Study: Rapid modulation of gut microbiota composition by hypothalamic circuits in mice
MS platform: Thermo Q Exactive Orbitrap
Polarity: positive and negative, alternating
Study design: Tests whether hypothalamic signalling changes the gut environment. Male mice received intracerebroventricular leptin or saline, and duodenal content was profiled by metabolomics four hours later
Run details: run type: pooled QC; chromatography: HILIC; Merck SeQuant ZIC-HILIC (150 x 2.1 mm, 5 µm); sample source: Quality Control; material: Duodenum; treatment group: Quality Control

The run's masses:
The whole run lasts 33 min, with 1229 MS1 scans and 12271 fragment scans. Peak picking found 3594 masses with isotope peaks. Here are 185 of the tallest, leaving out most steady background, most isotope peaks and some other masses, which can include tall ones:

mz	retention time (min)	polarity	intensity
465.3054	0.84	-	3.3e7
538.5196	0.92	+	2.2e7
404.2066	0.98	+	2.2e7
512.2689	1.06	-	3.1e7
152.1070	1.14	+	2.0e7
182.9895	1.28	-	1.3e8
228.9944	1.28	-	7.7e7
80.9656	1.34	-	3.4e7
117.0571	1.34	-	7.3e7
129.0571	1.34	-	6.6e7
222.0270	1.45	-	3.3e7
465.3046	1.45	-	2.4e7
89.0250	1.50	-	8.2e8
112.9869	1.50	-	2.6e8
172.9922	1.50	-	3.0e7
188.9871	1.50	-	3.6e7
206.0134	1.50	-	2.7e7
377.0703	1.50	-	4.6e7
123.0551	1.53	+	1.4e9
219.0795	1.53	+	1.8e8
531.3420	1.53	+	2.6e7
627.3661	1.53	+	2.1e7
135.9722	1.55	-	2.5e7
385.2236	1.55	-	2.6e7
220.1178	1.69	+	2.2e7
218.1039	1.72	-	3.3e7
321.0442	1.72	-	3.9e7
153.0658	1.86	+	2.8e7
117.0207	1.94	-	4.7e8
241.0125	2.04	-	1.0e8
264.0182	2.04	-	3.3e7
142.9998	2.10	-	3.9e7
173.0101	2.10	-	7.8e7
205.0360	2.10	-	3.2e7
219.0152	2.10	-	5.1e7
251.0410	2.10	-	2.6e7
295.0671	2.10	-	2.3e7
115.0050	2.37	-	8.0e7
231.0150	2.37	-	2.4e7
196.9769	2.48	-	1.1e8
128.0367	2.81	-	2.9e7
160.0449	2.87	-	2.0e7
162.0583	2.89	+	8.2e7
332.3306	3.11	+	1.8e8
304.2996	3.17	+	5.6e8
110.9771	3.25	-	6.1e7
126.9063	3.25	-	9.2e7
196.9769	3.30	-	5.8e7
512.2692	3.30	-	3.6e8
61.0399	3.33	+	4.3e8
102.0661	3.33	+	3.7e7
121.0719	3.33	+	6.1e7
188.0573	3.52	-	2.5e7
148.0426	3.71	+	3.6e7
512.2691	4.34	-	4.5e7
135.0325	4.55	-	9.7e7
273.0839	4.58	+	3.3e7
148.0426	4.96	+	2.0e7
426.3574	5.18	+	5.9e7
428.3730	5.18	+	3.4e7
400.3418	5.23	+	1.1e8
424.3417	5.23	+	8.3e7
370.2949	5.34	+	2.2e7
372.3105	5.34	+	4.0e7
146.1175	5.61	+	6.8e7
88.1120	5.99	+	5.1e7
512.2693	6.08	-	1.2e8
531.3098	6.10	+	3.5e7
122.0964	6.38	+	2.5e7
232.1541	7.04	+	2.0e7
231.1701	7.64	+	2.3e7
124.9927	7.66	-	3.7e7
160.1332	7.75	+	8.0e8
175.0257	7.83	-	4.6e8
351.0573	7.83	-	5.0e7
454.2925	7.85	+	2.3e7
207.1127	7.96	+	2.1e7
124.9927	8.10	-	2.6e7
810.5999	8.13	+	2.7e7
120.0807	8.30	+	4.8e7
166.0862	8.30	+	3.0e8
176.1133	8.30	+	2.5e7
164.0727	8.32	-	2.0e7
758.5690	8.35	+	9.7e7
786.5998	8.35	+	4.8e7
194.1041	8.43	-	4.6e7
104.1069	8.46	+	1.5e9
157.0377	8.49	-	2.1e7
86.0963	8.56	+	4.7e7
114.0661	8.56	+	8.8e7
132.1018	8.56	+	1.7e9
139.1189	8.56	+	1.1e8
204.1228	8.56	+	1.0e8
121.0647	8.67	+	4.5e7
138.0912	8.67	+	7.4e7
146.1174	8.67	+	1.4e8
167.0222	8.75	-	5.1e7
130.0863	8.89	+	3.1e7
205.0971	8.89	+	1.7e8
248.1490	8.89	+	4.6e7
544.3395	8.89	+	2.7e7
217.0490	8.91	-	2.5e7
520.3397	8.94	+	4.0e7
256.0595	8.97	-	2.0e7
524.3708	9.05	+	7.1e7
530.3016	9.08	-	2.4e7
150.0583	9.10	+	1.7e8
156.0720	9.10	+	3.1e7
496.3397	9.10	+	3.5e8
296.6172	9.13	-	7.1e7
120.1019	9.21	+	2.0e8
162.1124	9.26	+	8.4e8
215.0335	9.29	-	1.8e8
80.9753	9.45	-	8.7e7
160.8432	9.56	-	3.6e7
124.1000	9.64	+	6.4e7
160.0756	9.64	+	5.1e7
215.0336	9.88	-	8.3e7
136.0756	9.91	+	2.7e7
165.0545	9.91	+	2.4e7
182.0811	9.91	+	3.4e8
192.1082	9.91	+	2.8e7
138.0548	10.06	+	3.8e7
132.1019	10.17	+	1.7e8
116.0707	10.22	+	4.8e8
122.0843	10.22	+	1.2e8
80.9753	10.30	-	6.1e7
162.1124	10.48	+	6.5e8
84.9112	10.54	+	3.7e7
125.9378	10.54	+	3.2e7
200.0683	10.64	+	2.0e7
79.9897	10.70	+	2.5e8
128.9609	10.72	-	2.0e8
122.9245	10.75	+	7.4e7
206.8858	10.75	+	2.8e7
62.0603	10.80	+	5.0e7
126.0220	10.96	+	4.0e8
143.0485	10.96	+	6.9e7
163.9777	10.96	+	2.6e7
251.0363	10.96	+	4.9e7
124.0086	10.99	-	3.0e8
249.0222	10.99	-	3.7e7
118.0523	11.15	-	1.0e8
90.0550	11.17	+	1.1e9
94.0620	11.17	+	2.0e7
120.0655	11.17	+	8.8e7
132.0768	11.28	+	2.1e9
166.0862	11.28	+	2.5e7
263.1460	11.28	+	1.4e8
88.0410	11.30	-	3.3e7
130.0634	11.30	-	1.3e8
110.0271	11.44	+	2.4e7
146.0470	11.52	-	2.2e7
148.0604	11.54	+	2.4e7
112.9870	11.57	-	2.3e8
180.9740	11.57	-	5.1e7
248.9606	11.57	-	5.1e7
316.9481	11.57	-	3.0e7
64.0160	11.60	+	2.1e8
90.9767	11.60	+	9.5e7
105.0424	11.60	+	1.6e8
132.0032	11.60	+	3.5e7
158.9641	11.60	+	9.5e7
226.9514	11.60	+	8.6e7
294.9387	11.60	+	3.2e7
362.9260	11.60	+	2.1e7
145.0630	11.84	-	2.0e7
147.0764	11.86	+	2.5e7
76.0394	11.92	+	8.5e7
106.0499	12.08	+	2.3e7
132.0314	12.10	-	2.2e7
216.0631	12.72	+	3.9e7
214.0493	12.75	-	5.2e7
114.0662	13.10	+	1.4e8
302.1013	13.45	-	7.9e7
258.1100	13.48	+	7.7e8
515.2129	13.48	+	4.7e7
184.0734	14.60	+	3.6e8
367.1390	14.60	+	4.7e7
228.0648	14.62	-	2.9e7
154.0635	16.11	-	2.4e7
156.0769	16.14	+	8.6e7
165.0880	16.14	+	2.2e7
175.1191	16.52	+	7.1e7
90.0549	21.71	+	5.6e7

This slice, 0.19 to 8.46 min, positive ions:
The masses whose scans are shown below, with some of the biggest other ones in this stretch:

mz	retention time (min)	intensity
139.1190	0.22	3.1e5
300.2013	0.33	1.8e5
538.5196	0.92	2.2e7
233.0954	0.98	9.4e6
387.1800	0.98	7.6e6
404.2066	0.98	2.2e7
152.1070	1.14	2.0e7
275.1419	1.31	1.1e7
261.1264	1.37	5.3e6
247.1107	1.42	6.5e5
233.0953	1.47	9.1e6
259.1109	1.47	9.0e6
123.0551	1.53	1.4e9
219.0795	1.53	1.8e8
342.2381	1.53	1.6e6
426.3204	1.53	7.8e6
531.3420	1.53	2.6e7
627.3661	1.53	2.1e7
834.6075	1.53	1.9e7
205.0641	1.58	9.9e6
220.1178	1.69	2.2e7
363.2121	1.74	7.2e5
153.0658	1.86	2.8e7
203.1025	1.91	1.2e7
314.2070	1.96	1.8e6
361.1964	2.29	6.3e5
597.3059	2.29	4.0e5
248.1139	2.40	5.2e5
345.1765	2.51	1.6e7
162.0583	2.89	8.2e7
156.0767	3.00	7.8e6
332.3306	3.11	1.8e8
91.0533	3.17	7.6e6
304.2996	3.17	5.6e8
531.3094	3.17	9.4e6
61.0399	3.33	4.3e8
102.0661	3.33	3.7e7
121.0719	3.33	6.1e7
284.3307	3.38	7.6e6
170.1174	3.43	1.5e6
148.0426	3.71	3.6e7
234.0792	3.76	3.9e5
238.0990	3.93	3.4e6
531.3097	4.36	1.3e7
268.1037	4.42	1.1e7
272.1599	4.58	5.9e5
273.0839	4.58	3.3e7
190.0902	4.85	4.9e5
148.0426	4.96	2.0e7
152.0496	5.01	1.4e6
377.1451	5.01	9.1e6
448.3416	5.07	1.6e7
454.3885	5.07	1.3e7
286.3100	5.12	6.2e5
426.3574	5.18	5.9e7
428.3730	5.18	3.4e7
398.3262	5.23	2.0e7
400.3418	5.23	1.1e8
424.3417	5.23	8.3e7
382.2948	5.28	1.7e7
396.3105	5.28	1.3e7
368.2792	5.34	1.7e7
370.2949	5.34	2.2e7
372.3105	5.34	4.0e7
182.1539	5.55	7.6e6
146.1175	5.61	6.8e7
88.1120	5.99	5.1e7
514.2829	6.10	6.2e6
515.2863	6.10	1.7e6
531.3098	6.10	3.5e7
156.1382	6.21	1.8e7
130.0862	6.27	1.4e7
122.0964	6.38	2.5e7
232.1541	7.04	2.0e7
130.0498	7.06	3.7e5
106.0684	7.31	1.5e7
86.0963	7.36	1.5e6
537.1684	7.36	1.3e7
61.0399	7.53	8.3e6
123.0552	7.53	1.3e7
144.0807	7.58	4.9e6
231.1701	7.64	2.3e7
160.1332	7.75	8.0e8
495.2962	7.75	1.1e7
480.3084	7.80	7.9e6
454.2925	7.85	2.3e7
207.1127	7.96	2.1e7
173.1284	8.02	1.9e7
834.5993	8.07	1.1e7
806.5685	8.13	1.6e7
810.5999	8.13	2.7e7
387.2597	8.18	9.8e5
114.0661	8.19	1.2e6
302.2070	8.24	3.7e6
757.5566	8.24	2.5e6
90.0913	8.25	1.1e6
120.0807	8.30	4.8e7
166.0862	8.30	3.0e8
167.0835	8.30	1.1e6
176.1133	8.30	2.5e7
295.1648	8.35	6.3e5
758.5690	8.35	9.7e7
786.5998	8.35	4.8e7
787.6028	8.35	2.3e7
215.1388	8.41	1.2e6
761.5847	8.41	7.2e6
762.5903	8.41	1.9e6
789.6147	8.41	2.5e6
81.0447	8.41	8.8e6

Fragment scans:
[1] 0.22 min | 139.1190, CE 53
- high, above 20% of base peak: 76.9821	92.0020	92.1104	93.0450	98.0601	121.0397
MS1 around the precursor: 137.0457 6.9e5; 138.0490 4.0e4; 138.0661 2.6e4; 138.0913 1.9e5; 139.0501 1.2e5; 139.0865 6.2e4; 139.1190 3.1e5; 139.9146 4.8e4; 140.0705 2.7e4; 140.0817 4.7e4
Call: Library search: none. Formula: undetermined.

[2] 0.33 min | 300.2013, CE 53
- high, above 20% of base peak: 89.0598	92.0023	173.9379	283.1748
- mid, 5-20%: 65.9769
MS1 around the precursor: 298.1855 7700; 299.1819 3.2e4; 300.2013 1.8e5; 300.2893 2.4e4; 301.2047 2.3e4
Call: Ion formula probably C12H30NO7+. Estimated probability 0.52.
Assigned peaks: 283.1748 C12H27O7+ (NH3 lost); 89.0598 C4H9O2+

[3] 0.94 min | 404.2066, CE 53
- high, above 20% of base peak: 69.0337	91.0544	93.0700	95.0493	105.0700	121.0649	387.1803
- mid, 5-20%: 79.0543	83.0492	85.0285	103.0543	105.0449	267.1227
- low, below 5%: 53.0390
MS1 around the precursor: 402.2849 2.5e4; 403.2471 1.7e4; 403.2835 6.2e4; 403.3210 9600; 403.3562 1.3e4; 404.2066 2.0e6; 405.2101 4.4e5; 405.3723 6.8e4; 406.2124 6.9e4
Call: C22H30NO6+; most likely C22H26O6 as [M+NH4]+. No structure assigned. This scan alone may not settle the call. Estimated probability 0.85.
Assigned peaks: 387.1803 C22H27O6+ (NH3 lost); 267.1227 C14H19O5+; 121.0649 C8H9O+; 105.0700 C8H9+; 103.0543 C8H7+; 95.0493 C6H7O+; 93.0700 C7H9+; 91.0544 C7H7+; 85.0285 C4H5O2+; 83.0492 C5H7O+; 79.0543 C6H7+; 69.0337 C4H5O+; 53.0390 C4H5+
Chance of each structure for C22H26O6 [M+NH4]+: Cc1ccc(C2OC3COC(c4ccc(C)cc4)OC3C(C(O)CO)O2)cc1: 26%; CC1(c2ccccc2)OC2COC(C)(c3ccccc3)OC2C(C(O)CO)O1: 5%; Cc1ccccc1C1OC2COC(c3ccccc3C)OC2C(C(O)CO)O1: 4%; Cc1ccc(C2OCC(C(O)C(O)C3COC(c4ccc(C)cc4)O3)O2)cc1: 4%; Cc1ccc(C2OCC(C3OC(c4ccc(C)cc4)OC3C(O)CO)O2)cc1: 3%; something else: 58%

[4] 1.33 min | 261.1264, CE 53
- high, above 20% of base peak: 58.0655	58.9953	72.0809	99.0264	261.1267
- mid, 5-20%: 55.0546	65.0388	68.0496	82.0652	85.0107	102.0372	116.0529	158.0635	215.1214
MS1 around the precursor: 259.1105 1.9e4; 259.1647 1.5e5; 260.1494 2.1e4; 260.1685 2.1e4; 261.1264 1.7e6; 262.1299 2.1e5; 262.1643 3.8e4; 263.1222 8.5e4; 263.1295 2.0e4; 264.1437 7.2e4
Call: C11H21N2O3S+; most likely C11H20N2O3S as [M+H]+. No structure assigned. Estimated probability 0.86.
Assigned peaks: 261.1267 C11H21N2O3S+ precursor; 215.1214 C10H19N2OS+ (CH2O2 lost); 158.0635 C7H12NOS+; 116.0529 C5H10NS+; 102.0372 C4H8NS+; 99.0264 C5H7S+; 85.0107 C4H5S+; 82.0652 C5H8N+; 72.0809 C4H10N+; 68.0496 C4H6N+; 65.0388 C5H5+; 58.9953 C2H3S+; 58.0655 C3H8N+; 55.0546 C4H7+
Chance of each structure for C11H20N2O3S [M+H]+: CC(C)C(NC(=O)C1CSC(C)(C)N1)C(=O)O (in silico): 19%; something else: 81%

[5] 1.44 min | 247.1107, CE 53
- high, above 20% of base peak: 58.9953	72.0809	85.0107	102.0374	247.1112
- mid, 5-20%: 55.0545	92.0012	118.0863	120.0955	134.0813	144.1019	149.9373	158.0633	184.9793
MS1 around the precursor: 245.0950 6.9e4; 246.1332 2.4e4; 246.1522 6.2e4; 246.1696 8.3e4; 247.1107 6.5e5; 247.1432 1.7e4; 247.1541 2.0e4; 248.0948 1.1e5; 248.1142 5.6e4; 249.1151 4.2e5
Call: C10H19N2O3S+; most likely C10H18N2O3S as [M+H]+. No structure assigned. Estimated probability 0.83.
Assigned peaks: 247.1112 C10H19N2O3S+ precursor; 158.0633 C7H12NOS+ (C3H7NO2 lost); 144.1019 C7H14NO2+; 134.0813 C5H12NO3+; 118.0863 C5H12NO2+; 102.0374 C4H8NS+; 85.0107 C4H5S+; 72.0809 C4H10N+; 58.9953 C2H3S+; 55.0545 C4H7+
Chance of each structure for C10H18N2O3S [M+H]+: CC1NC(C(=O)NC(C(=O)O)C(C)C)CS1 (in silico): 8%; C=CSCC(N)C(=O)NC(C(=O)O)C(C)C (in silico): 5%; CC(C)C(NC(=O)C1CC(S)CN1)C(=O)O: 5%; something else: 82%

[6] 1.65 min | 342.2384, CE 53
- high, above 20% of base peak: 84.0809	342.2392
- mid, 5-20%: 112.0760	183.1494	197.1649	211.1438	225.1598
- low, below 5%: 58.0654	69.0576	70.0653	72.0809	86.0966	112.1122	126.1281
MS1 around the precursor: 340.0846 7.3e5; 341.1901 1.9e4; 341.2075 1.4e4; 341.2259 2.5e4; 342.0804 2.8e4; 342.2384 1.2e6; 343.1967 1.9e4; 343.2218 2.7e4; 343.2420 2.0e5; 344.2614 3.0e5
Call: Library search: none. Ranked ion formulas (unconfirmed): C17H32N3O4+, score 0.72. The first would be C17H31N3O4 as [M+H]+. If C17H32N3O4+: peaks explained: 225.1598 C12H21N2O2+, 211.1438 C11H19N2O2+, 197.1649 C11H21N2O+, 183.1494 C10H19N2O+, 112.0760 C6H10NO+, 84.0809 C5H10N+.

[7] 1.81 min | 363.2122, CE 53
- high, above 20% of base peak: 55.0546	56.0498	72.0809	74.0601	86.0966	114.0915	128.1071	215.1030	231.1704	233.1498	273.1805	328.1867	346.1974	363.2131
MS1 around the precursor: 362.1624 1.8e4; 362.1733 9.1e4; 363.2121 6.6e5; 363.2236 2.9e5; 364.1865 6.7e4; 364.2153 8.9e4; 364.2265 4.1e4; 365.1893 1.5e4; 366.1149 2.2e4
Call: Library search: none. Ranked ion formulas (unconfirmed): C16H31N2O7+, score 0.67. If C16H31N2O7+: assigned product ions: 273.1805 C13H25N2O4+, 233.1498 C10H21N2O4+, 231.1704 C11H23N2O3+, 215.1030 C9H15N2O4+, 128.1071 C7H14NO+, 114.0915 C6H12NO+, 86.0966 C5H12N+, 74.0601 C3H8NO+, 72.0809 C4H10N+, 56.0498 C3H6N+, 55.0546 C4H7+. Neutral losses: C5H8O4 to 231.1704.

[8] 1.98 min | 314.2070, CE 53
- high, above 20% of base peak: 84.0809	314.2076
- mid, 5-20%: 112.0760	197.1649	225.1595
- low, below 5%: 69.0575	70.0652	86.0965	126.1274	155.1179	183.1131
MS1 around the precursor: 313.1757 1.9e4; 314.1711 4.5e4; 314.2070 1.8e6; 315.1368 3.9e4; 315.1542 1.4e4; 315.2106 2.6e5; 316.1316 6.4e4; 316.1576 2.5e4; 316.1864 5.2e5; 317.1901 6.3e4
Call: Ion C15H28N3O4+; neutral C15H27N3O4, RDBE 4; structure open.
Assigned peaks: 314.2076 C15H28N3O4+ precursor; 225.1595 C12H21N2O2+ (C3H7NO2 lost); 197.1649 C11H21N2O+; 155.1179 C8H15N2O+; 126.1274 C8H16N+; 112.0760 C6H10NO+; 84.0809 C5H10N+; 70.0652 C4H8N+

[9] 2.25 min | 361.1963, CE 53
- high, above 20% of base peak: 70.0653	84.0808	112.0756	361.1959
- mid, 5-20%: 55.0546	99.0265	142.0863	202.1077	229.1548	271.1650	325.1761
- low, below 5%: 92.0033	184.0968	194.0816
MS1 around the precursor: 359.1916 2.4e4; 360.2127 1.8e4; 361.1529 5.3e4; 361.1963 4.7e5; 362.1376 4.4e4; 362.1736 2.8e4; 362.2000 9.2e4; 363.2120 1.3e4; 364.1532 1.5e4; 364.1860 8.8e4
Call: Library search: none. Ranked ion formulas (unconfirmed): C16H29N2O7+, score 0.40. Neutral losses: 2 H2O to 325.1761, C5H8O4 to 229.1548. Small ions: 142.0863 C7H12NO2+, 112.0756 C6H10NO+, 84.0808 C5H10N+, 70.0653 C4H8N+, 55.0546 C4H7+.

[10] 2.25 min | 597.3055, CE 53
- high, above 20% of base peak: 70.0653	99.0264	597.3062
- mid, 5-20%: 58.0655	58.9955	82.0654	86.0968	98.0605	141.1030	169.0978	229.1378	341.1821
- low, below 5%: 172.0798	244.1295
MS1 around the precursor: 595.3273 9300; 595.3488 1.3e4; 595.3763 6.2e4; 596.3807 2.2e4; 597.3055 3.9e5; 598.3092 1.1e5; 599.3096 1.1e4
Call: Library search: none. Formula: undetermined. Small ions: 98.0605 C5H8NO+, 86.0968 C5H12N+, 82.0654 C5H8N+, 70.0653 C4H8N+, 58.0655 C3H8N+.

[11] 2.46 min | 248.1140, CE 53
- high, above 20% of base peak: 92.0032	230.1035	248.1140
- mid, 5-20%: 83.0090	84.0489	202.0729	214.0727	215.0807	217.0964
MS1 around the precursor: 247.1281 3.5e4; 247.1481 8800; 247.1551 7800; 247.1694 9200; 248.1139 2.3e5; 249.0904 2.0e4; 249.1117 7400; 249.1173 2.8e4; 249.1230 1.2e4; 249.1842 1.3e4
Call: Ion formula probably C11H14N5O2+. Estimated probability 0.57.
Assigned peaks: 248.1140 C11H14N5O2+ precursor; 230.1035 C11H12N5O+ (H2O lost); 217.0964 C10H11N5O+•; 215.0807 C10H9N5O+•; 214.0727 C10H8N5O+; 202.0729 C9H8N5O+ (C2H6O lost)
Chance of each structure for C11H13N5O2 [M+H]+: CC(CO)c1cn2c3nc[nH]c3c(=O)n(C)c2n1 (in silico): 15%; something else: 85%

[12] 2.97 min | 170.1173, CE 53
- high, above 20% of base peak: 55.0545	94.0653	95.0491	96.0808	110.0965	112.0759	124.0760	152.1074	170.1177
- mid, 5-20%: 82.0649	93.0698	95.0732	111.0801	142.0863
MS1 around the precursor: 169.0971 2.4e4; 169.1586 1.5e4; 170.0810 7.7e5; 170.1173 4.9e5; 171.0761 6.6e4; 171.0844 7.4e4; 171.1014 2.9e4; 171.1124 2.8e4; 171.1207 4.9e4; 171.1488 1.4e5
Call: C9H16NO2+; most likely C9H15NO2 as [M+H]+. No structure assigned. Estimated probability 0.78. The spectrum may be mixed.
Assigned peaks: 170.1177 C9H16NO2+ precursor; 152.1074 C9H14NO+ (H2O lost); 142.0863 C7H12NO2+ (C2H4 lost); 124.0760 C7H10NO+ (C2H6O lost); 112.0759 C6H10NO+ (C3H6O lost); 111.0801 C7H11O+ (C2H5NO lost); 110.0965 C7H12N+ (C2H4O2 lost); 96.0808 C6H10N+ (C3H6O2 lost); 95.0491 C6H7O+ (C3H9NO lost); 94.0653 C6H8N+ (C3H8O2 lost); 93.0698 C7H9+ (C2H7NO2 lost); 82.0649 C5H8N+ (C4H8O2 lost); 55.0545 C4H7+

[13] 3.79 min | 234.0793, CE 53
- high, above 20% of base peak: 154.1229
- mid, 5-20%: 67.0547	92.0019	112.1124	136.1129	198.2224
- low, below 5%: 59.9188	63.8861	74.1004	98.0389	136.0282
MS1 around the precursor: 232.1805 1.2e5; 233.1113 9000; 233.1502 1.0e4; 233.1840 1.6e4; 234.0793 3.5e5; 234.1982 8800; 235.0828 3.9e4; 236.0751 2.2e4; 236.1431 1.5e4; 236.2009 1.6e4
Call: Ion formula probably C9H16NO4S+. Estimated probability 0.60.
Assigned peaks: 154.1229 C9H16NO+ (SO3 lost); 136.1129 C9H14N+ (H2O4S lost); 112.1124 C7H14N+; 67.0547 C5H7+

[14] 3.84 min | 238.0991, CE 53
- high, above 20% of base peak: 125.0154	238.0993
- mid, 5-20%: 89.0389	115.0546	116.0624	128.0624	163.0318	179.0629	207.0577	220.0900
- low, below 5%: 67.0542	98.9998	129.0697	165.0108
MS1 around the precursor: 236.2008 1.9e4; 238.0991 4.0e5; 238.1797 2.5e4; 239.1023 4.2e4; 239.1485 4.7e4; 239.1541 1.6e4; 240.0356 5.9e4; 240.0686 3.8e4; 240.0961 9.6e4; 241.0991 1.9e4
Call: Likely Ketamine, CNC1(c2ccccc2Cl)CCCCC1=O or a close isomer (C13H16ClNO, [M+H]+). Estimated probability 0.88.
Assigned peaks: 238.0993 C13H17ClNO+ precursor; 220.0900 C13H15ClN+ (H2O lost); 207.0577 C12H12ClO+ (CH5N lost); 179.0629 C11H12Cl+ (C2H5NO lost); 163.0318 C10H8Cl+ (C3H9NO lost); 128.0624 C10H8+•; 125.0154 C7H6Cl+; 115.0546 C9H7+; 98.9998 C5H4Cl+; 89.0389 C7H5+
Chance of each structure for C13H16ClNO [M+H]+: Ketamine, CNC1(c2ccccc2Cl)CCCCC1=O: 49%; 1-(2-chlorophenyl)-2-methyliminocyclohexan-1-ol, CN=C1CCCCC1(O)c1ccccc1Cl: 4%; something else: 47%

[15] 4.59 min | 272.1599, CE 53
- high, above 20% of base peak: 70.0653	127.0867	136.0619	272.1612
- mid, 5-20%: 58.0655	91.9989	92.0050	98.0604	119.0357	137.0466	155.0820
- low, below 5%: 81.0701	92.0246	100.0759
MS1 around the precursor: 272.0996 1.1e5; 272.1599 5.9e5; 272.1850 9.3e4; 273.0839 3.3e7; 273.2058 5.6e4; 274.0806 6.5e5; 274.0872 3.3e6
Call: [M+H]+ of C12H21N3O4; a weak lead is Gly-Pro-Val, CC(C)C(NC(=O)C1CCCN1C(=O)CN)C(=O)O or something close to it. This scan alone may not settle the call. Estimated probability 0.51.
Assigned peaks: 272.1612 C12H22N3O4+ precursor; 155.0820 C7H11N2O2+; 137.0466 C7H7NO2+•; 127.0867 C6H11N2O+; 100.0759 C5H10NO+; 98.0604 C5H8NO+; 92.0246 C4H2N3+; 91.9989 CH2NO4+; 81.0701 C6H9+; 70.0653 C4H8N+; 58.0655 C3H8N+

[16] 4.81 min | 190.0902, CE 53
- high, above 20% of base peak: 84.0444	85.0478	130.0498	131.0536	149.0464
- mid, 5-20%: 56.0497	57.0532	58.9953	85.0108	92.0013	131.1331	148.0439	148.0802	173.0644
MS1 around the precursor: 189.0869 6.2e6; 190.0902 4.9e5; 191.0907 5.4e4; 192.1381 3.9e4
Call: Composition C7H13N2O4+; not identified further. The selected precursor is its M+1 isotope peak.

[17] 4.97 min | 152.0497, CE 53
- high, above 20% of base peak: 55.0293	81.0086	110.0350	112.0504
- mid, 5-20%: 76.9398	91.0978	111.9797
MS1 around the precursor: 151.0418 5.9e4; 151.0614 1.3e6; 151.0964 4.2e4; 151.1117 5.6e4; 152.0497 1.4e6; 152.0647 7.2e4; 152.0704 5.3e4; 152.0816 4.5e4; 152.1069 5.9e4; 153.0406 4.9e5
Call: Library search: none. Formula: undetermined.

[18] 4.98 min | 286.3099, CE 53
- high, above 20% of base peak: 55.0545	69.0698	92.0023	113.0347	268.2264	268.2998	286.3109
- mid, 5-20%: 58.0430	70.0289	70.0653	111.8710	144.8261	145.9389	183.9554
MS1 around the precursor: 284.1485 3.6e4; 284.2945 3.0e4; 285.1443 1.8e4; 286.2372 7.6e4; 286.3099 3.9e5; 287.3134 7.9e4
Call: C18H40NO+; most likely C18H39NO as [M+H]+. No structure assigned.

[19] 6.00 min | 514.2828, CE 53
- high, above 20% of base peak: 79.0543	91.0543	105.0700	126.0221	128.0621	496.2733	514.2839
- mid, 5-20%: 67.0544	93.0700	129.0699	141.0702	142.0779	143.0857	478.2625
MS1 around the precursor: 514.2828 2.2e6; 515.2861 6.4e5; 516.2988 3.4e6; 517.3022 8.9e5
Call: [M+H]+ of C26H43NO7S; a weak lead is CC(CCC(=O)NCCS(=O)(=O)O)C1CCC2C3C(O)CC4CC(O)CCC4(C)C3CC(=O)C12C or something close to it. Estimated probability 0.53.
Assigned peaks: 514.2839 C26H44NO7S+ precursor; 496.2733 C26H42NO6S+ (H2O lost); 478.2625 C26H40NO5S+ (2 H2O lost); 143.0857 C11H11+; 142.0779 C11H10+•; 141.0702 C11H9+; 129.0699 C10H9+; 128.0621 C10H8+•; 126.0221 C2H8NO3S+; 105.0700 C8H9+; 93.0700 C7H9+; 91.0543 C7H7+; 79.0543 C6H7+; 67.0544 C5H7+

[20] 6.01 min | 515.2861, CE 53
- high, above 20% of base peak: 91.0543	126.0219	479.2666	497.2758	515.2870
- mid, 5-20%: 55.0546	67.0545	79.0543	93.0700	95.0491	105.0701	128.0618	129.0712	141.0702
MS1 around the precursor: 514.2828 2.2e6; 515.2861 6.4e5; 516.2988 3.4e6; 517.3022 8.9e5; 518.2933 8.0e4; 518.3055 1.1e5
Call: Ion formula probably C26H44NO7S+. The selected precursor is its M+1 isotope peak. Estimated probability 0.75.

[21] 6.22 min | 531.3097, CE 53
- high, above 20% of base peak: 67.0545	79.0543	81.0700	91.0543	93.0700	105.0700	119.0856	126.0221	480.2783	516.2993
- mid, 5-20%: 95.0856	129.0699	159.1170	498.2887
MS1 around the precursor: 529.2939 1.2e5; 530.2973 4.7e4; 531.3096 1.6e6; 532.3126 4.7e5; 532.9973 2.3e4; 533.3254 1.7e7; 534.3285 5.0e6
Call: This mass peaks at the same time as that of scan 19, and the two masses fit one molecule, C26H43NO7S, as [M+H]+ there and [M+NH4]+ here. That would make the ion C26H47N2O7S+.
Assigned peaks: 159.1170 C12H15+; 129.0699 C10H9+; 126.0221 C2H8NO3S+; 119.0856 C9H11+; 105.0700 C8H9+; 95.0856 C7H11+; 93.0700 C7H9+; 91.0543 C7H7+; 81.0700 C6H9+; 79.0543 C6H7+; 67.0545 C5H7+

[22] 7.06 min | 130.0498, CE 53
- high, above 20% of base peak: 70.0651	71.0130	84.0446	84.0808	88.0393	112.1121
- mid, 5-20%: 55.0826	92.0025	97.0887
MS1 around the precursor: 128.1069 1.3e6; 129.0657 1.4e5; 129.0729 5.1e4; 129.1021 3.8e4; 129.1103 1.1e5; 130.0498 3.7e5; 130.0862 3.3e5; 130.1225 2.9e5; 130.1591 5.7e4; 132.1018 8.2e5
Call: C5H8NO3+; most likely C5H7NO3 as [M+H]+. No structure assigned. Estimated probability 0.70. The spectrum may be mixed.
Assigned peaks: 88.0393 C3H6NO2+ (C2H2O lost); 84.0446 C4H6NO+ (CH2O2 lost); 71.0130 C3H3O2+ (C2H5NO lost)

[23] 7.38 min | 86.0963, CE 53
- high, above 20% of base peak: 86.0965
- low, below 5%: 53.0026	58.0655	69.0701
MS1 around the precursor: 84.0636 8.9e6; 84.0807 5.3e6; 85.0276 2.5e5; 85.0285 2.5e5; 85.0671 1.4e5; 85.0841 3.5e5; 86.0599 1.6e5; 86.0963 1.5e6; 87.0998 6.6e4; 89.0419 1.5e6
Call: C5H12N+; most likely C5H11N as [M+H]+. No structure assigned. Estimated probability 0.73.
Assigned peaks: 86.0965 C5H12N+ precursor; 69.0701 C5H9+ (NH3 lost); 58.0655 C3H8N+ (C2H4 lost)
Chance of each structure for C5H11N [M+H]+: N-ethylprop-1-en-2-amine, C=C(C)NCC: 12%; Piperidine, C1CCNCC1: 4%; 3-methylbut-1-en-1-amine, CC(C)C=CN: 3%; something else: 81%

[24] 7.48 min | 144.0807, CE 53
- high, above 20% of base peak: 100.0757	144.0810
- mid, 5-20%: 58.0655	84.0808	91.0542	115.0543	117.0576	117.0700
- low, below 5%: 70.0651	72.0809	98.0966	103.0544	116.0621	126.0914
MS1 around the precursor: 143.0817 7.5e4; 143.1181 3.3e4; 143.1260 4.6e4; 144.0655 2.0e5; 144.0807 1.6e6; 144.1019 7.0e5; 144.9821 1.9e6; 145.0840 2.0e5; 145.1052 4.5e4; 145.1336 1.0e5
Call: Composition C10H10N+; not identified further.

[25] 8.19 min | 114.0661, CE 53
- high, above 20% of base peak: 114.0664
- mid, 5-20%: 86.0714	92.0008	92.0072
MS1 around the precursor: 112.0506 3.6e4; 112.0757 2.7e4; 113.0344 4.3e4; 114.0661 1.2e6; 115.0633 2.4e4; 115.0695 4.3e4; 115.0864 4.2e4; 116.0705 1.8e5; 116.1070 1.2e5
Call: Ion formula probably C4H8N3O+. This scan alone may not settle the call.

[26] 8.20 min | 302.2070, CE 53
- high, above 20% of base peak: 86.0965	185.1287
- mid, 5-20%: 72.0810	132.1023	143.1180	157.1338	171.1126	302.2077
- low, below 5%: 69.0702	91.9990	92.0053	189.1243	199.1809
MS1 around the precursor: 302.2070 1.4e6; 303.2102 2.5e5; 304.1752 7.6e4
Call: [M+H]+ of C14H27N3O4; a weak lead is Ala-Ile-Val, CCC(C)C(NC(=O)C(C)N)C(=O)NC(C(=O)O)C(C)C or something close to it. Estimated probability 0.55.
Assigned peaks: 302.2077 C14H28N3O4+ precursor; 185.1287 C9H17N2O2+; 171.1126 C8H15N2O2+; 157.1338 C8H17N2O+; 143.1180 C7H15N2O+; 132.1023 C6H14NO2+; 86.0965 C5H12N+; 72.0810 C4H10N+; 69.0702 C5H9+

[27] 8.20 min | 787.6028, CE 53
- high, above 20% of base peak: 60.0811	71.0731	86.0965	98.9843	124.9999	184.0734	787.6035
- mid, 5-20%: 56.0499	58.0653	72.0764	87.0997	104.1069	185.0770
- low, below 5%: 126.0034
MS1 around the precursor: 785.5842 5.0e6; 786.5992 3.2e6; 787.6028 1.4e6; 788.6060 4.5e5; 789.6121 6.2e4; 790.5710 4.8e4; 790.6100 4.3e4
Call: Composition C44H85NO8P+; not identified further. The selected precursor is its M+1 isotope peak. Estimated probability 0.98.

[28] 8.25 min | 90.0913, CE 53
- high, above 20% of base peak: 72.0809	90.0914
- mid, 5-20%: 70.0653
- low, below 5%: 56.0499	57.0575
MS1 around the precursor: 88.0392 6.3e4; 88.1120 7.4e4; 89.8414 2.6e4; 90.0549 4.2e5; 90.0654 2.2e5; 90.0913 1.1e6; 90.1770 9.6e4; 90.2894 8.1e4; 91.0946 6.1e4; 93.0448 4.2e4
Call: [M+H]+ of C4H11NO, probably Dimethylethanolamine, CN(C)CCO. Estimated probability 0.77. Class: Organonitrogen compounds.
Assigned peaks: 90.0914 C4H12NO+ precursor; 72.0809 C4H10N+ (H2O lost)
Chance of each structure for C4H11NO [M+H]+: Dimethylethanolamine, CN(C)CCO: 77%; something else: 23%

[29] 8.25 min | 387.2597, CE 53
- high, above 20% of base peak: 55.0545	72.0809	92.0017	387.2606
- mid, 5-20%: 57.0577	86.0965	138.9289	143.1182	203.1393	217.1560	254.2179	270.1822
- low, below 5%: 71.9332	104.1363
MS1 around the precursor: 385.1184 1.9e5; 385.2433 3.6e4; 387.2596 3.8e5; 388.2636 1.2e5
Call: C18H35N4O5+; most likely C18H34N4O5 as [M+H]+. No structure assigned. This scan alone may not settle the call. Estimated probability 0.93.
Assigned peaks: 387.2606 C18H35N4O5+ precursor; 270.1822 C13H24N3O3+; 203.1393 C9H19N2O3+; 143.1182 C7H15N2O+; 86.0965 C5H12N+; 72.0809 C4H10N+; 55.0545 C4H7+

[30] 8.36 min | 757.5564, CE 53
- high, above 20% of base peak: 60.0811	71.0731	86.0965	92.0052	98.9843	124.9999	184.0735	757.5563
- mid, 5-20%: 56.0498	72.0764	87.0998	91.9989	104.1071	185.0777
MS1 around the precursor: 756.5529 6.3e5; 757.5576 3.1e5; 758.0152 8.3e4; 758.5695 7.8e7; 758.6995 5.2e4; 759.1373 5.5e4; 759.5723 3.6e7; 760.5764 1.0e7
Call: Lipid PC 34:3 (C42H78NO8P, [M+H]+); chains and positions are not fixed. The selected precursor is its M+1 isotope peak. Estimated probability 0.92.

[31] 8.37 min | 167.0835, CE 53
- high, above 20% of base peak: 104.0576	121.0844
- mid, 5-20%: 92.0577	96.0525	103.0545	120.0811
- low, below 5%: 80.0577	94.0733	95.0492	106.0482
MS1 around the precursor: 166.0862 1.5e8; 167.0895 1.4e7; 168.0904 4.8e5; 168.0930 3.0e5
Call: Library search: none. Formula: undetermined. Small ions: 120.0811 C8H10N+, 103.0545 C8H7+. The spectrum may be mixed.

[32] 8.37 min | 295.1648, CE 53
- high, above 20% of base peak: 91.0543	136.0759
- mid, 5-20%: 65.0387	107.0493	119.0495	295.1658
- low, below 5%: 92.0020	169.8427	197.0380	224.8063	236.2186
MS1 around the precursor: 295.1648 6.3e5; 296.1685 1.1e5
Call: Likely H-Tyr-Leu-OH, CC(C)CC(NC(=O)C(N)Cc1ccc(O)cc1)C(=O)O or a close isomer (C15H22N2O4, [M+H]+). Estimated probability 0.84.
Assigned peaks: 295.1658 C15H23N2O4+ precursor; 136.0759 C8H10NO+; 119.0495 C8H7O+; 107.0493 C7H7O+; 91.0543 C7H7+; 65.0387 C5H5+
Chance of each structure for C15H22N2O4 [M+H]+: H-Tyr-Leu-OH, CC(C)CC(NC(=O)C(N)Cc1ccc(O)cc1)C(=O)O: 37%; something else: 63%

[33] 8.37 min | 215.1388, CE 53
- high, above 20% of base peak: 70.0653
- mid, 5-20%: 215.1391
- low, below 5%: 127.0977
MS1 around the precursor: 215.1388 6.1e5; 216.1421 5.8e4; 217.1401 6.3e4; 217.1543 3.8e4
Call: Ion formula probably C10H19N2O3+. Estimated probability 0.63.
Assigned peaks: 215.1391 C10H19N2O3+ precursor; 70.0653 C4H8N+

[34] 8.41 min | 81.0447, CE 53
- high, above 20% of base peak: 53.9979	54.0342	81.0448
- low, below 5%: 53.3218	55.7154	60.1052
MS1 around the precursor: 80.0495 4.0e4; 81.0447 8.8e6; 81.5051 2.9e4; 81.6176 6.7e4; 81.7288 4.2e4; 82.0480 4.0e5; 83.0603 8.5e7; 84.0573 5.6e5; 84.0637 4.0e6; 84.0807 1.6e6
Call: C4H5N2+; most likely C4H4N2 as [M+H]+. No structure assigned. Estimated probability 0.88.
Assigned peaks: 81.0448 C4H5N2+ precursor; 54.0342 C3H4N+ (HCN lost)
Chance of each structure for C4H4N2 [M+H]+: Pyrimidine, c1cncnc1: 29%; Pyridazine, c1ccnnc1: 7%; Pyrazine, c1cnccn1: 7%; something else: 57%

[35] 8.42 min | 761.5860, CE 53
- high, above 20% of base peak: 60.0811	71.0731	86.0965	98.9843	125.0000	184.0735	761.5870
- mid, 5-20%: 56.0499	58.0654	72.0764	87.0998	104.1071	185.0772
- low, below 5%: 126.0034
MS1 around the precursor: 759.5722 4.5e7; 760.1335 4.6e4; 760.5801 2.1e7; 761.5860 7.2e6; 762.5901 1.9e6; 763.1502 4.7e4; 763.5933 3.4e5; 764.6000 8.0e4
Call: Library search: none. Formula: undetermined. Small ions: 104.1071 C5H14NO+, 86.0965 C5H12N+, 60.0811 C3H10N+, 58.0654 C3H8N+, 56.0499 C3H6N+.

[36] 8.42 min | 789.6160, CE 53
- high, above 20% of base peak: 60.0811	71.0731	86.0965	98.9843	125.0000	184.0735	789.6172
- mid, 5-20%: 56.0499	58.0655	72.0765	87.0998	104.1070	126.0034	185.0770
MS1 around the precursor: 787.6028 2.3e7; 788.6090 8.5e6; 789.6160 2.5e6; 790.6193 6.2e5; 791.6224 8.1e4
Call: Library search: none. Formula: undetermined. Small ions: 104.1070 C5H14NO+, 86.0965 C5H12N+, 60.0811 C3H10N+, 58.0655 C3H8N+, 56.0499 C3H6N+.

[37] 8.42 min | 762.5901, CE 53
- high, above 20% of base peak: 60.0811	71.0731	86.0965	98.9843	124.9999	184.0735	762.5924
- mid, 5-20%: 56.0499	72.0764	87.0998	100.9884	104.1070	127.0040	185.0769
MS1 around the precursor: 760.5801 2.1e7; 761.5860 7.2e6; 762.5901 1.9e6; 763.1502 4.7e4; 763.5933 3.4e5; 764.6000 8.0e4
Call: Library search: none. Formula: undetermined. Small ions: 104.1070 C5H14NO+, 86.0965 C5H12N+, 60.0811 C3H10N+, 56.0499 C3H6N+.

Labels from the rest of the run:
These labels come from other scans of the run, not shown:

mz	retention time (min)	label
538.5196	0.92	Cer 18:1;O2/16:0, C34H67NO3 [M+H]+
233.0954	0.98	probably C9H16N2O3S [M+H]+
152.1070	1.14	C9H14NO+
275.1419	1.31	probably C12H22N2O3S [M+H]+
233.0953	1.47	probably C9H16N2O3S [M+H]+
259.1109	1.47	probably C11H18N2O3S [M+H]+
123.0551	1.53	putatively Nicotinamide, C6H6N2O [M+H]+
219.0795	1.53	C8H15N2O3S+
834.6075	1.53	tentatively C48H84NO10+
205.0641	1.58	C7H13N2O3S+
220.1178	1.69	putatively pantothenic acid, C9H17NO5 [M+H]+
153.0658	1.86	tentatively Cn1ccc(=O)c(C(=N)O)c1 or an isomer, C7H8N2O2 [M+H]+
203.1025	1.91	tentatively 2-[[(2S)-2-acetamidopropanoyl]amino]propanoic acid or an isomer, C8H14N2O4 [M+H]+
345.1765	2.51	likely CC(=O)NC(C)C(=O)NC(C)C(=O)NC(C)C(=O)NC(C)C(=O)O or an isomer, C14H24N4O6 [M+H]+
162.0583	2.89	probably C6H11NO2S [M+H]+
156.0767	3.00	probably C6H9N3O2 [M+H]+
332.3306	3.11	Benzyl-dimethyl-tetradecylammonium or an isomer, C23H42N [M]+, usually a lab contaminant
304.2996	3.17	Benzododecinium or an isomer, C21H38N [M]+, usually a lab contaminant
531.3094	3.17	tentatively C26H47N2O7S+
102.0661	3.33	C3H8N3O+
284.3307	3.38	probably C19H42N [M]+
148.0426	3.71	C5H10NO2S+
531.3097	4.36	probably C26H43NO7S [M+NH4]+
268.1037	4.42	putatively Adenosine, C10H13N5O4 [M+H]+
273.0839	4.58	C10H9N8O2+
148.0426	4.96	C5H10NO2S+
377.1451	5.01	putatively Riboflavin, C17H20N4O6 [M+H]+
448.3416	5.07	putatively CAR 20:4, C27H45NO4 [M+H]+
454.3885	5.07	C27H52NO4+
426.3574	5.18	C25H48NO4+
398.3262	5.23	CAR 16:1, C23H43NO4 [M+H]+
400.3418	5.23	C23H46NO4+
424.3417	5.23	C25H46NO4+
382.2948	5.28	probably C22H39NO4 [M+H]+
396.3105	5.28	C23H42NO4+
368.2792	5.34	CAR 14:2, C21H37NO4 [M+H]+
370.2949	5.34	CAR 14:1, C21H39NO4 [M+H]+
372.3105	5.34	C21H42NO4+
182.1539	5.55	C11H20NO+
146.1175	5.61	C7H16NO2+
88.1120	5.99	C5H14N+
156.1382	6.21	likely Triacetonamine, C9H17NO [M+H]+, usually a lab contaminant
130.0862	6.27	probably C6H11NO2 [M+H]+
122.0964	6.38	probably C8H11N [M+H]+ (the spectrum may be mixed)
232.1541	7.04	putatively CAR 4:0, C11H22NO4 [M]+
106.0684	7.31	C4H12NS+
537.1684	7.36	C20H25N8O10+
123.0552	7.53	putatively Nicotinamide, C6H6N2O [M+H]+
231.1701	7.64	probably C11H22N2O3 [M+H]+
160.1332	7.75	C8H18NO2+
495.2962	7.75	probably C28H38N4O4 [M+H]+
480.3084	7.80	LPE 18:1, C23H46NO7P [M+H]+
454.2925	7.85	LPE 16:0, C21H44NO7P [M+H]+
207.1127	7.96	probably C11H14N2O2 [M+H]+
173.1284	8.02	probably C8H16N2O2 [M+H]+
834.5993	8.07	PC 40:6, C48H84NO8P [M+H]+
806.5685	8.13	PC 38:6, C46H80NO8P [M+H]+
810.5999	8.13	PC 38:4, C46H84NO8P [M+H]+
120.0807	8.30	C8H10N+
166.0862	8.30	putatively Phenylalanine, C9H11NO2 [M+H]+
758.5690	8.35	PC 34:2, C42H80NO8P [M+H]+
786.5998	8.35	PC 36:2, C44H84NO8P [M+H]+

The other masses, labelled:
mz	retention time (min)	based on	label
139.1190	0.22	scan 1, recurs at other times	unknown (perhaps background, or a peak's tail)
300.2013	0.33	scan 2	tentatively C12H30NO7+
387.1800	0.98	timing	probably [M+H]+ of the molecule that gives 404.2066 (C22H26O6)
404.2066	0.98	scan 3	probably C22H26O6 [M+NH4]+
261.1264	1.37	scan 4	probably C11H20N2O3S [M+H]+
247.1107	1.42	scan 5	probably C10H18N2O3S [M+H]+
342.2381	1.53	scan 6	unknown
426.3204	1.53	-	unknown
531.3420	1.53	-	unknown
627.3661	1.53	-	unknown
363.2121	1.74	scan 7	unknown
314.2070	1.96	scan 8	C15H28N3O4+
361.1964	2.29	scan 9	unknown
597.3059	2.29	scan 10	unknown
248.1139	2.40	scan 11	tentatively C11H14N5O2+
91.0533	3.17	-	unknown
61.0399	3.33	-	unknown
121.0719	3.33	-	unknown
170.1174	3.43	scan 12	probably C9H15NO2 [M+H]+ (the spectrum may be mixed)
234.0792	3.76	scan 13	tentatively C9H16NO4S+
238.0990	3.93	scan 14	likely Ketamine or an isomer, C13H16ClNO [M+H]+
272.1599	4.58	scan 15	tentatively Gly-Pro-Val or an isomer, C12H21N3O4 [M+H]+
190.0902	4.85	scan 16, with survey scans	probably an isotope peak of 189.0869
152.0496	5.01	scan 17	unknown
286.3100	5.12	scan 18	probably C18H39NO [M+H]+
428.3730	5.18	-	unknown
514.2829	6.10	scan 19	tentatively CC(CCC(=O)NCCS(=O)(=O)O)C1CCC2C3C(O)CC4CC(O)CCC4(C)C3CC(=O)C12C or an isomer, C26H43NO7S [M+H]+
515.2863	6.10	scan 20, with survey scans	probably an isotope peak of 514.2829
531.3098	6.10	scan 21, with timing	probably [M+NH4]+ of the molecule that gives 514.2829 (C26H43NO7S)
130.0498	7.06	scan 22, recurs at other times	probably C5H7NO3 [M+H]+ (the spectrum may be mixed) (perhaps background, or a peak's tail)
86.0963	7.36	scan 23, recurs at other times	probably C5H11N [M+H]+ (perhaps background, or a peak's tail)
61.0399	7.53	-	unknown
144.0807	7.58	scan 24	probably C10H10N+
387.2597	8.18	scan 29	probably C18H34N4O5 [M+H]+
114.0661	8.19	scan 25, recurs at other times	tentatively C4H8N3O+ (perhaps background, or a peak's tail)
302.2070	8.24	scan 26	tentatively Ala-Ile-Val or an isomer, C14H27N3O4 [M+H]+
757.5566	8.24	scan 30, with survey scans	probably an isotope peak of 756.5528
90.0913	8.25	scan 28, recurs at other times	likely Dimethylethanolamine, C4H11NO [M+H]+ (perhaps background, or a peak's tail)
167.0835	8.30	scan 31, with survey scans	probably an isotope peak of 166.0862
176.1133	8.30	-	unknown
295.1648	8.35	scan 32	likely H-Tyr-Leu-OH or an isomer, C15H22N2O4 [M+H]+
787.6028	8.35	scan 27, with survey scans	probably an isotope peak of 786.5998
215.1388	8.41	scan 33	tentatively C10H19N2O3+
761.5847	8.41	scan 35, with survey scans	probably an isotope peak of 758.5690
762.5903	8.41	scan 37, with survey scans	probably an isotope peak of 758.5690
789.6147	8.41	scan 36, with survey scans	probably an isotope peak of 786.5998
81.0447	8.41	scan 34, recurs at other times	probably C4H4N2 [M+H]+ (perhaps background, or a peak's tail)

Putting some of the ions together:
- At 0.98 min, 2 masses probably come from one molecule, C22H26O6: 404.2066 [M+NH4]+ and 387.1800 [M+H]+.
- At 6.10 min, 2 masses probably come from one molecule, tentatively CC(CCC(=O)NCCS(=O)(=O)O)C1CCC2C3C(O)CC4CC(O)CCC4(C)C3CC(=O)C12C or an isomer (C26H43NO7S): 514.2829 [M+H]+ and 531.3098 [M+NH4]+.